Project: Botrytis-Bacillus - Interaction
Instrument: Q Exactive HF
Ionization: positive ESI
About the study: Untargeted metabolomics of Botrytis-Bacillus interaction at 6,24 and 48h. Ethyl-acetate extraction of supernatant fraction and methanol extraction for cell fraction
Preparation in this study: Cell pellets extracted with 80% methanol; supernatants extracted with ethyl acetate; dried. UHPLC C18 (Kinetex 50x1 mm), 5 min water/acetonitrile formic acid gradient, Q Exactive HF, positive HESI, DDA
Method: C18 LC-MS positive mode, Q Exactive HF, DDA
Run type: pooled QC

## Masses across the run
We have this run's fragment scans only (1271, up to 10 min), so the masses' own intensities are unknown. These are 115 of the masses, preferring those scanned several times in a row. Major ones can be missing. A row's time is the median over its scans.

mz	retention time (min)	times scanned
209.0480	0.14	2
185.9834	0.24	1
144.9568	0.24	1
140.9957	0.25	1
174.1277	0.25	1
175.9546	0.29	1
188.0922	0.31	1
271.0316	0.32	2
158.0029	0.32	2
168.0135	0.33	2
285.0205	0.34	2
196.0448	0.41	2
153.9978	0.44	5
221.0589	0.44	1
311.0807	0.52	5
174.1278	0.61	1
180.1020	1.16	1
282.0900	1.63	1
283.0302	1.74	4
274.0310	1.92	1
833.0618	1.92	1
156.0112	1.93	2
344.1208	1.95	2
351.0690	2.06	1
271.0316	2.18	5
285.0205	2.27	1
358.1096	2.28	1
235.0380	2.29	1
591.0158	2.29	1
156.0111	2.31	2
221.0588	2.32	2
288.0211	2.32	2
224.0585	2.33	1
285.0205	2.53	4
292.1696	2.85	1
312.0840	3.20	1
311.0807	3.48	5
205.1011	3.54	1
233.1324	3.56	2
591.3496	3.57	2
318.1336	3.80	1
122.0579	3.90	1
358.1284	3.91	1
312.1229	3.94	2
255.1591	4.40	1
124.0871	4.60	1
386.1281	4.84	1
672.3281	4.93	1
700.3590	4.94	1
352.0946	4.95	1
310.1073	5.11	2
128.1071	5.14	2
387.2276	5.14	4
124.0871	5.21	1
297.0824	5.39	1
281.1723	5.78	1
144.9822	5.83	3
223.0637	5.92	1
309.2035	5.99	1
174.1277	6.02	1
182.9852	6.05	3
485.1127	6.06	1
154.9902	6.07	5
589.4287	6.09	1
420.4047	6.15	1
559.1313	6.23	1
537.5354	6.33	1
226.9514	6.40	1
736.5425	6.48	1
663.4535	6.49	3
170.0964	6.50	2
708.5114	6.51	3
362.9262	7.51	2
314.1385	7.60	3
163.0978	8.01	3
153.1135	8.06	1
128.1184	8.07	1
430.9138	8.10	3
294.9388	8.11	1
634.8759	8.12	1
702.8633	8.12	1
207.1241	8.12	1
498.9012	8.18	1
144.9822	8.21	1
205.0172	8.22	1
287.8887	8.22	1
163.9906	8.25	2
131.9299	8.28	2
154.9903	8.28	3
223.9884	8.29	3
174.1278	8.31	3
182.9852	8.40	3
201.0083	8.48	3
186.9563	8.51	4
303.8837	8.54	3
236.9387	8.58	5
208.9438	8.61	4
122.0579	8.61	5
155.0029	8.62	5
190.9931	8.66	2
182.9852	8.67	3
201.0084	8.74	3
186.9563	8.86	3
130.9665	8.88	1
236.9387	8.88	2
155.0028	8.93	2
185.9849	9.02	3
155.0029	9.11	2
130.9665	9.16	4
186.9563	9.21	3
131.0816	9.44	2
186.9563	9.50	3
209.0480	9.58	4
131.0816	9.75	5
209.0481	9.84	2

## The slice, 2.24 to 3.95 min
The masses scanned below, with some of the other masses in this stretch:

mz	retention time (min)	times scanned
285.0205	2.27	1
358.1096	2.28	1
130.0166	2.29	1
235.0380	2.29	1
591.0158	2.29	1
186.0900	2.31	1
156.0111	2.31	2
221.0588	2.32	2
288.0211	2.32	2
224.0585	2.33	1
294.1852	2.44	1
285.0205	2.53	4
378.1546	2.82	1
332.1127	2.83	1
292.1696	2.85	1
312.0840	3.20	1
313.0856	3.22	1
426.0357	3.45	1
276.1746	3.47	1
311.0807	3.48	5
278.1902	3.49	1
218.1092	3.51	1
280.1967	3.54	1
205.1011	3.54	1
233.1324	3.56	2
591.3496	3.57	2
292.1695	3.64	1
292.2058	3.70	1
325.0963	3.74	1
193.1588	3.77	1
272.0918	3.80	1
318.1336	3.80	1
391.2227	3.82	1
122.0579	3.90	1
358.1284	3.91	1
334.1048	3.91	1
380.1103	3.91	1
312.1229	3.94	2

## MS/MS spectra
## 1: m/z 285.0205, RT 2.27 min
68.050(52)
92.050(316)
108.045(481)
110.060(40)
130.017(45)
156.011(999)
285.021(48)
Level 2: Sulfachloropyridazine | C10H9ClN4O2S | [M+H]+ | Nc1ccc(S(=O)(=O)Nc2ccc(Cl)nn2)cc1.
Peak formulas, by exact mass: 68.050: C4H6N+ | 92.050: C6H6N+ | 108.045: C6H6NO+ | 110.060: C6H8NO+ | 130.017: C4H5ClN3+ | 156.011: C6H6NO2S+ | 285.021: C10H10ClN4O2S+ (precursor)

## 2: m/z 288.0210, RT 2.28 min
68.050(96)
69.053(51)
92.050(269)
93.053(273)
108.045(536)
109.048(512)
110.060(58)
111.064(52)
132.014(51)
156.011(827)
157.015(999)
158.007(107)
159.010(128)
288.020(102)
The ion is C10H11ClN3O3S+. Estimated probability 0.94.
Peak formulas, by exact mass: 68.050: C4H6N+ | 92.050: C6H6N+ | 108.045: C6H6NO+ | 110.060: C6H8NO+ | 156.011: C6H6NO2S+ | 159.010: C6H7O3S+ | 288.020: C10H11ClN3O3S+ (precursor)

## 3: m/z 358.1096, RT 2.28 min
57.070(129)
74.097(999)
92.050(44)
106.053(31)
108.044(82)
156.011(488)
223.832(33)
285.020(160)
Low-mass fragments fit 108.044 C6H6NO+, 74.097 C4H12N+, 57.070 C4H9+. No confident formula. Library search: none.

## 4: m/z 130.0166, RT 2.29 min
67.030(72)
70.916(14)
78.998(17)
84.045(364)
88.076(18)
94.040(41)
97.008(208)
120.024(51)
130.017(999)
Ion C4H5ClN3+, likely [M+H]+ of C4H4ClN3; structure open.

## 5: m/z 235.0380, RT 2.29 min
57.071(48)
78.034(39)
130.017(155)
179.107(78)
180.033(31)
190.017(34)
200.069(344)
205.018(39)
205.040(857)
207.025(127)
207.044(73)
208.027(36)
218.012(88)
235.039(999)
Tentative composition C10H8ClN4O+.

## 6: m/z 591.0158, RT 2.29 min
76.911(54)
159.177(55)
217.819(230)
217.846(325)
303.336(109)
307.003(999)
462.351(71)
Appears at about the same time as scan 1, and the two masses fit one molecule, C10H9ClN4O2S, as [M+H]+ there and [2M+Na]+ here. [2M+Na]+ of C10H9ClN4O2S, probably Sulfachloropyridazine, Nc1ccc(S(=O)(=O)Nc2ccc(Cl)nn2)cc1. Estimated probability 0.85. Class: Benzene and substituted derivatives. Another ion of the same compound would help confirm this.

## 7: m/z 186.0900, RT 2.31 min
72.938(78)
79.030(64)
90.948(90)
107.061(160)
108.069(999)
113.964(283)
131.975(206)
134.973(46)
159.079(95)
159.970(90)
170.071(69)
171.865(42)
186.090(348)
Low-mass fragments fit 170.071 C10H8N3+, 107.061 C6H7N2+. No confident formula. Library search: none.

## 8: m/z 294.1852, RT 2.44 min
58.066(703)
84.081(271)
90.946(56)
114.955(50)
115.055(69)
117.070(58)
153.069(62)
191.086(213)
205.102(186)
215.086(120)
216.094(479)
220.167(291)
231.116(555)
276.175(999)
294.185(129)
[M+H]+ of C20H23NO, probably E-10-Hydroxyamitriptyline, CN(C)CCC=C1c2ccccc2CC(O)c2ccccc21. Estimated probability 0.71. Class: Dibenzocycloheptenes.
Chance of each structure for C20H23NO [M+H]+: 0.71 E-10-Hydroxyamitriptyline, CN(C)CCC=C1c2ccccc2CC(O)c2ccccc21 | 0.05 CN(C)CCCC1(O)c2ccccc2C=Cc2ccccc21 | 0.24 not listed
Peak formulas, by exact mass: 58.066: C3H8N+ dimethyliminium | 84.081: C5H10N+ | 115.055: C9H7+ | 117.070: C9H9+ | 153.069: C12H9+ | 191.086: C15H11+ | 205.102: C16H13+ loss of C4H11NO | 216.094: C17H12+• | 231.116: C18H15+ | 276.175: C20H22N+ loss of H2O | 294.185: C20H24NO+ (precursor)

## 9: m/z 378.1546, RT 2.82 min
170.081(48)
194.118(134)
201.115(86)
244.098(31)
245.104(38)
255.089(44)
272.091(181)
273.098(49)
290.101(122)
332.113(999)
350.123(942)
Tentative composition C19H24NO7+. Estimated probability 0.75.
Peak formulas, by exact mass: 170.081: C8H12NO3+ | 194.118: C11H16NO2+ | 272.091: C15H14NO4+ | 332.113: C17H18NO6+ loss of C2H6O | 350.123: C17H20NO7+ loss of C2H4

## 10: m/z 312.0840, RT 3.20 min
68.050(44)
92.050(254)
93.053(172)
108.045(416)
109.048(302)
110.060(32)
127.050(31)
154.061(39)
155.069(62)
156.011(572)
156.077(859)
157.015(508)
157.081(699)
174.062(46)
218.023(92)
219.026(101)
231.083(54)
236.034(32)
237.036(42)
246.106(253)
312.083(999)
Tentatively Sulfadimethoxine, COc1cc(NS(=O)(=O)c2ccc(N)cc2)nc(OC)n1 (C12H14N4O4S, [M+H]+). Estimated probability 0.69. Class: Benzene and substituted derivatives. What was isolated is the M+1 isotope of that ion.

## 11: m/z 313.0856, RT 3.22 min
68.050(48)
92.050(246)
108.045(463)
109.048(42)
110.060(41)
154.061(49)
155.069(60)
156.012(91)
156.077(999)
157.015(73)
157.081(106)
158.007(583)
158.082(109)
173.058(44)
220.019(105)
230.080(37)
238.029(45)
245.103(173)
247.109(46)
Low-mass fragments fit 158.082 C7H12NO3+, 108.045 C6H6NO+, 92.050 C6H6N+. No confident formula. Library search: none.

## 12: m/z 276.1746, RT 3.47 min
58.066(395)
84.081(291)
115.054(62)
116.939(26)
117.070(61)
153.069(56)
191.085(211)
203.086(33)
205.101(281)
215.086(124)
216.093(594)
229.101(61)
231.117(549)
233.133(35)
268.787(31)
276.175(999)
[M+H]+ of C20H21N, probably cyclobenzaprine, CN(C)CCC=C1c2ccccc2C=Cc2ccccc21. Estimated probability 0.76. Class: Dibenzocycloheptenes.
Chance of each structure for C20H21N [M+H]+: 0.76 cyclobenzaprine, CN(C)CCC=C1c2ccccc2C=Cc2ccccc21 | 0.24 not listed
Peak formulas, by exact mass: 58.066: C3H8N+ dimethyliminium | 84.081: C5H10N+ | 115.054: C9H7+ | 117.070: C9H9+ | 153.069: C12H9+ | 191.085: C15H11+ loss of C5H11N | 203.086: C16H11+ loss of C4H11N | 205.101: C16H13+ loss of C4H9N | 216.093: C17H12+• | 231.117: C18H15+ loss of C2H7N | 233.133: C18H17+ loss of C2H5N | 276.175: C20H22N+ (precursor)

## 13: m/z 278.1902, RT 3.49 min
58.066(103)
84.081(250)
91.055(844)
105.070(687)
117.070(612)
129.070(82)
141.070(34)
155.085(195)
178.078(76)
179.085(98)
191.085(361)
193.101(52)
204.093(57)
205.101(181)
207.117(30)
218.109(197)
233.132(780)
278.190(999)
Neutral formula C20H23N ([M+H]+); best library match Amitriptyline, SMILES c12ccccc1CCc1ccccc1C2=CCCN(C)C.
Peak formulas, by exact mass: 58.066: C3H8N+ dimethyliminium | 84.081: C5H10N+ | 91.055: C7H7+ benzyl/tropylium | 105.070: C8H9+ | 117.070: C9H9+ | 129.070: C10H9+ | 141.070: C11H9+ | 155.085: C12H11+ | 179.085: C14H11+ loss of C6H13N | 191.085: C15H11+ loss of C5H13N | 193.101: C15H13+ loss of C5H11N | 205.101: C16H13+ loss of C4H11N | 207.117: C16H15+ loss of C4H9N | 218.109: C17H14+• | 233.132: C18H17+ loss of C2H7N | 278.190: C20H24N+ (precursor)

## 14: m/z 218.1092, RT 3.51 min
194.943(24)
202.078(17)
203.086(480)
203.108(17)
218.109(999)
Tentative composition C12H13FN3+. This scan alone may not settle the call. Estimated probability 0.71.
Peak formulas, by exact mass: 203.086: C11H10FN3+• | 218.109: C12H13FN3+ (precursor)

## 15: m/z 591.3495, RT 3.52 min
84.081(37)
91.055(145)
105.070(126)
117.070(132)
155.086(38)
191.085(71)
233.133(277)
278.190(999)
Low-mass fragments fit 117.070 C9H9+, 105.070 C8H9+, 91.055 C7H7+. Formula candidates: C28H51N2O11+ 0.23; C29H55N2O6S2+ 0.11. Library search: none.

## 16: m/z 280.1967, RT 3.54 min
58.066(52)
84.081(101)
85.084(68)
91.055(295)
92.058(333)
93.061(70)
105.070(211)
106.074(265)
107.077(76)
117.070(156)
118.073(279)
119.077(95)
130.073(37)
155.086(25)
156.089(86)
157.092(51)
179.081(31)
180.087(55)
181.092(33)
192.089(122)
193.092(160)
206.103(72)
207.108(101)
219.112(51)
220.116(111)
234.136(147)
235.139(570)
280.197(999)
Mass differences fit C2H7N to 235.139. No confident formula. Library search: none.

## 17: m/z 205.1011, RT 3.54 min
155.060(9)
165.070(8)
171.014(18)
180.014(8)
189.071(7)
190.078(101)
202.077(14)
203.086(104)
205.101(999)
The ion is C16H13+. May be an in-source fragment.

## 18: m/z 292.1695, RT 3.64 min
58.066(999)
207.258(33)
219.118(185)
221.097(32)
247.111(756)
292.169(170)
Tentatively Cotriptyline, CN(C)CC(=O)C=C1c2ccccc2CCc2ccccc21 (C20H21NO, [M+H]+). Estimated probability 0.52.
Chance of each structure for C20H21NO [M+H]+: 0.52 Cotriptyline, CN(C)CC(=O)C=C1c2ccccc2CCc2ccccc21 | 0.24 2-(2,5-diphenylfuran-3-yl)-N,N-dimethylethanamine, CN(C)CCc1cc(-c2ccccc2)oc1-c1ccccc1 | 0.24 not listed
Peak formulas, by exact mass: 58.066: C3H8N+ | 219.118: C17H15+ loss of C3H7NO | 247.111: C18H15O+ loss of C2H7N | 292.169: C20H22NO+ (precursor)

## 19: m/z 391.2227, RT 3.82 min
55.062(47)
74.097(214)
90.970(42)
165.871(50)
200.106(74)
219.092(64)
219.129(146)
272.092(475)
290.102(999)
Low-mass fragments fit 74.097 C4H12N+. Formula candidates: C21H31N2O5+ 0.20. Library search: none.

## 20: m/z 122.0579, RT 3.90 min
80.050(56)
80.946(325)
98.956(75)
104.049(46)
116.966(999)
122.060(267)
Likely inorganic or metal-containing ion. Estimated probability 0.80.

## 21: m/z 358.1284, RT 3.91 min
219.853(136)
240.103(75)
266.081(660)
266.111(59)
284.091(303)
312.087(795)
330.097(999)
Ion C19H20NO6+, likely [M+H]+ of C19H19NO6; structure open. Estimated probability 0.86.
Chance of each structure for C19H19NO6 [M+H]+: 0.10 CCOC(=O)c1cn2c(cc1=O)-c1cc3c(cc1CC2)OCC(O)CO3 | 0.90 not listed
Peak formulas, by exact mass: 240.103: C15H14NO2+ | 266.081: C16H12NO3+ loss of C3H8O3 | 284.091: C16H14NO4+ loss of C3H6O2 | 312.087: C17H14NO5+ loss of C2H6O | 330.097: C17H16NO6+ loss of C2H4

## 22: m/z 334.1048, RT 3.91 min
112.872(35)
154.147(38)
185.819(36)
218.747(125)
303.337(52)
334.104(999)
The ion is C18H17NNaO4+. Another ion of the same compound would help confirm this.

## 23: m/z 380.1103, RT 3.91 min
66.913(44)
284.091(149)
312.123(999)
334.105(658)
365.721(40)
Elutes with scan 21, and the two masses fit one molecule, C19H19NO6, as [M+H]+ there and [M+Na]+ here. That would make the ion C19H19NNaO6+.
Peak formulas, by exact mass: 312.123: C18H18NO4+ loss of CHNaO2 | 334.105: C18H17NNaO4+ loss of CH2O2

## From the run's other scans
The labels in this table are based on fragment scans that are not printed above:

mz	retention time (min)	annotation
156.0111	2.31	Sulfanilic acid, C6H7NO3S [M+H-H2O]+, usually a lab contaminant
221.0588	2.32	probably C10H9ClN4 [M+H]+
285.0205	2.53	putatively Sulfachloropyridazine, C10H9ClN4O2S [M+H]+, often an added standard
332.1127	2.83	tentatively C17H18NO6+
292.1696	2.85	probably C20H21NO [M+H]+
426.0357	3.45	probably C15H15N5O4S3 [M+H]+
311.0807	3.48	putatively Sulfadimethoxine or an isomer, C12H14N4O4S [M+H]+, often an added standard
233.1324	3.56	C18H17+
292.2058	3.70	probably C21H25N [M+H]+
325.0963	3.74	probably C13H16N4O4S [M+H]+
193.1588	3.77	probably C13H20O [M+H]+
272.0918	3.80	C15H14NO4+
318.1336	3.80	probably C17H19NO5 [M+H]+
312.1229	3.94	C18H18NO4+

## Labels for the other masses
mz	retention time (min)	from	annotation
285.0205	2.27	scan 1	putatively Sulfachloropyridazine, C10H9ClN4O2S [M+H]+, often an added standard
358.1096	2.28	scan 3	not assigned
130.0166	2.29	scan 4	probably C4H4ClN3 [M+H]+
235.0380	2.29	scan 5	tentatively C10H8ClN4O+
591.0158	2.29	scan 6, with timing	probably [2M+Na]+ of the molecule that gives 285.0205 (putatively Sulfachloropyridazine), often an added standard
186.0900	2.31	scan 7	not assigned
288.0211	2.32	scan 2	C10H11ClN3O3S+
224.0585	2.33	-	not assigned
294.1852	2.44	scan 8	likely E-10-Hydroxyamitriptyline, C20H23NO [M+H]+
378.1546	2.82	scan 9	tentatively C19H24NO7+
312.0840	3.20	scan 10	perhaps an isotope peak of C12H15N4O4S+
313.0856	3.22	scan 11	not assigned
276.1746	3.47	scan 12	likely cyclobenzaprine, C20H21N [M+H]+
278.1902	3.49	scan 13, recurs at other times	putatively Amitriptyline, C20H23N [M+H]+ (perhaps background, or a peak's tail)
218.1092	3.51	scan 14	tentatively C12H13FN3+
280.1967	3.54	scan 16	not assigned
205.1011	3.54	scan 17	probably C16H13+
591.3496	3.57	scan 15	not assigned
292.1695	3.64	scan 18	tentatively Cotriptyline, C20H21NO [M+H]+
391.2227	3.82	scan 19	not assigned
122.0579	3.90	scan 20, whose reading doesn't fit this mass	not assigned
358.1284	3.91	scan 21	probably C19H19NO6 [M+H]+
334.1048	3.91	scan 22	probably C18H17NNaO4+
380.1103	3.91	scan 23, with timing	probably [M+Na]+ of the molecule that gives 358.1284 (C19H19NO6)

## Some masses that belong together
- At 2.27 min, 2 masses probably come from one molecule, putatively Sulfachloropyridazine (C10H9ClN4O2S), often an added standard: 285.0205 [M+H]+ and 591.0158 [2M+Na]+.
- At 3.91 min, 2 masses probably come from one molecule, C19H19NO6: 358.1284 [M+H]+ and 380.1103 [M+Na]+.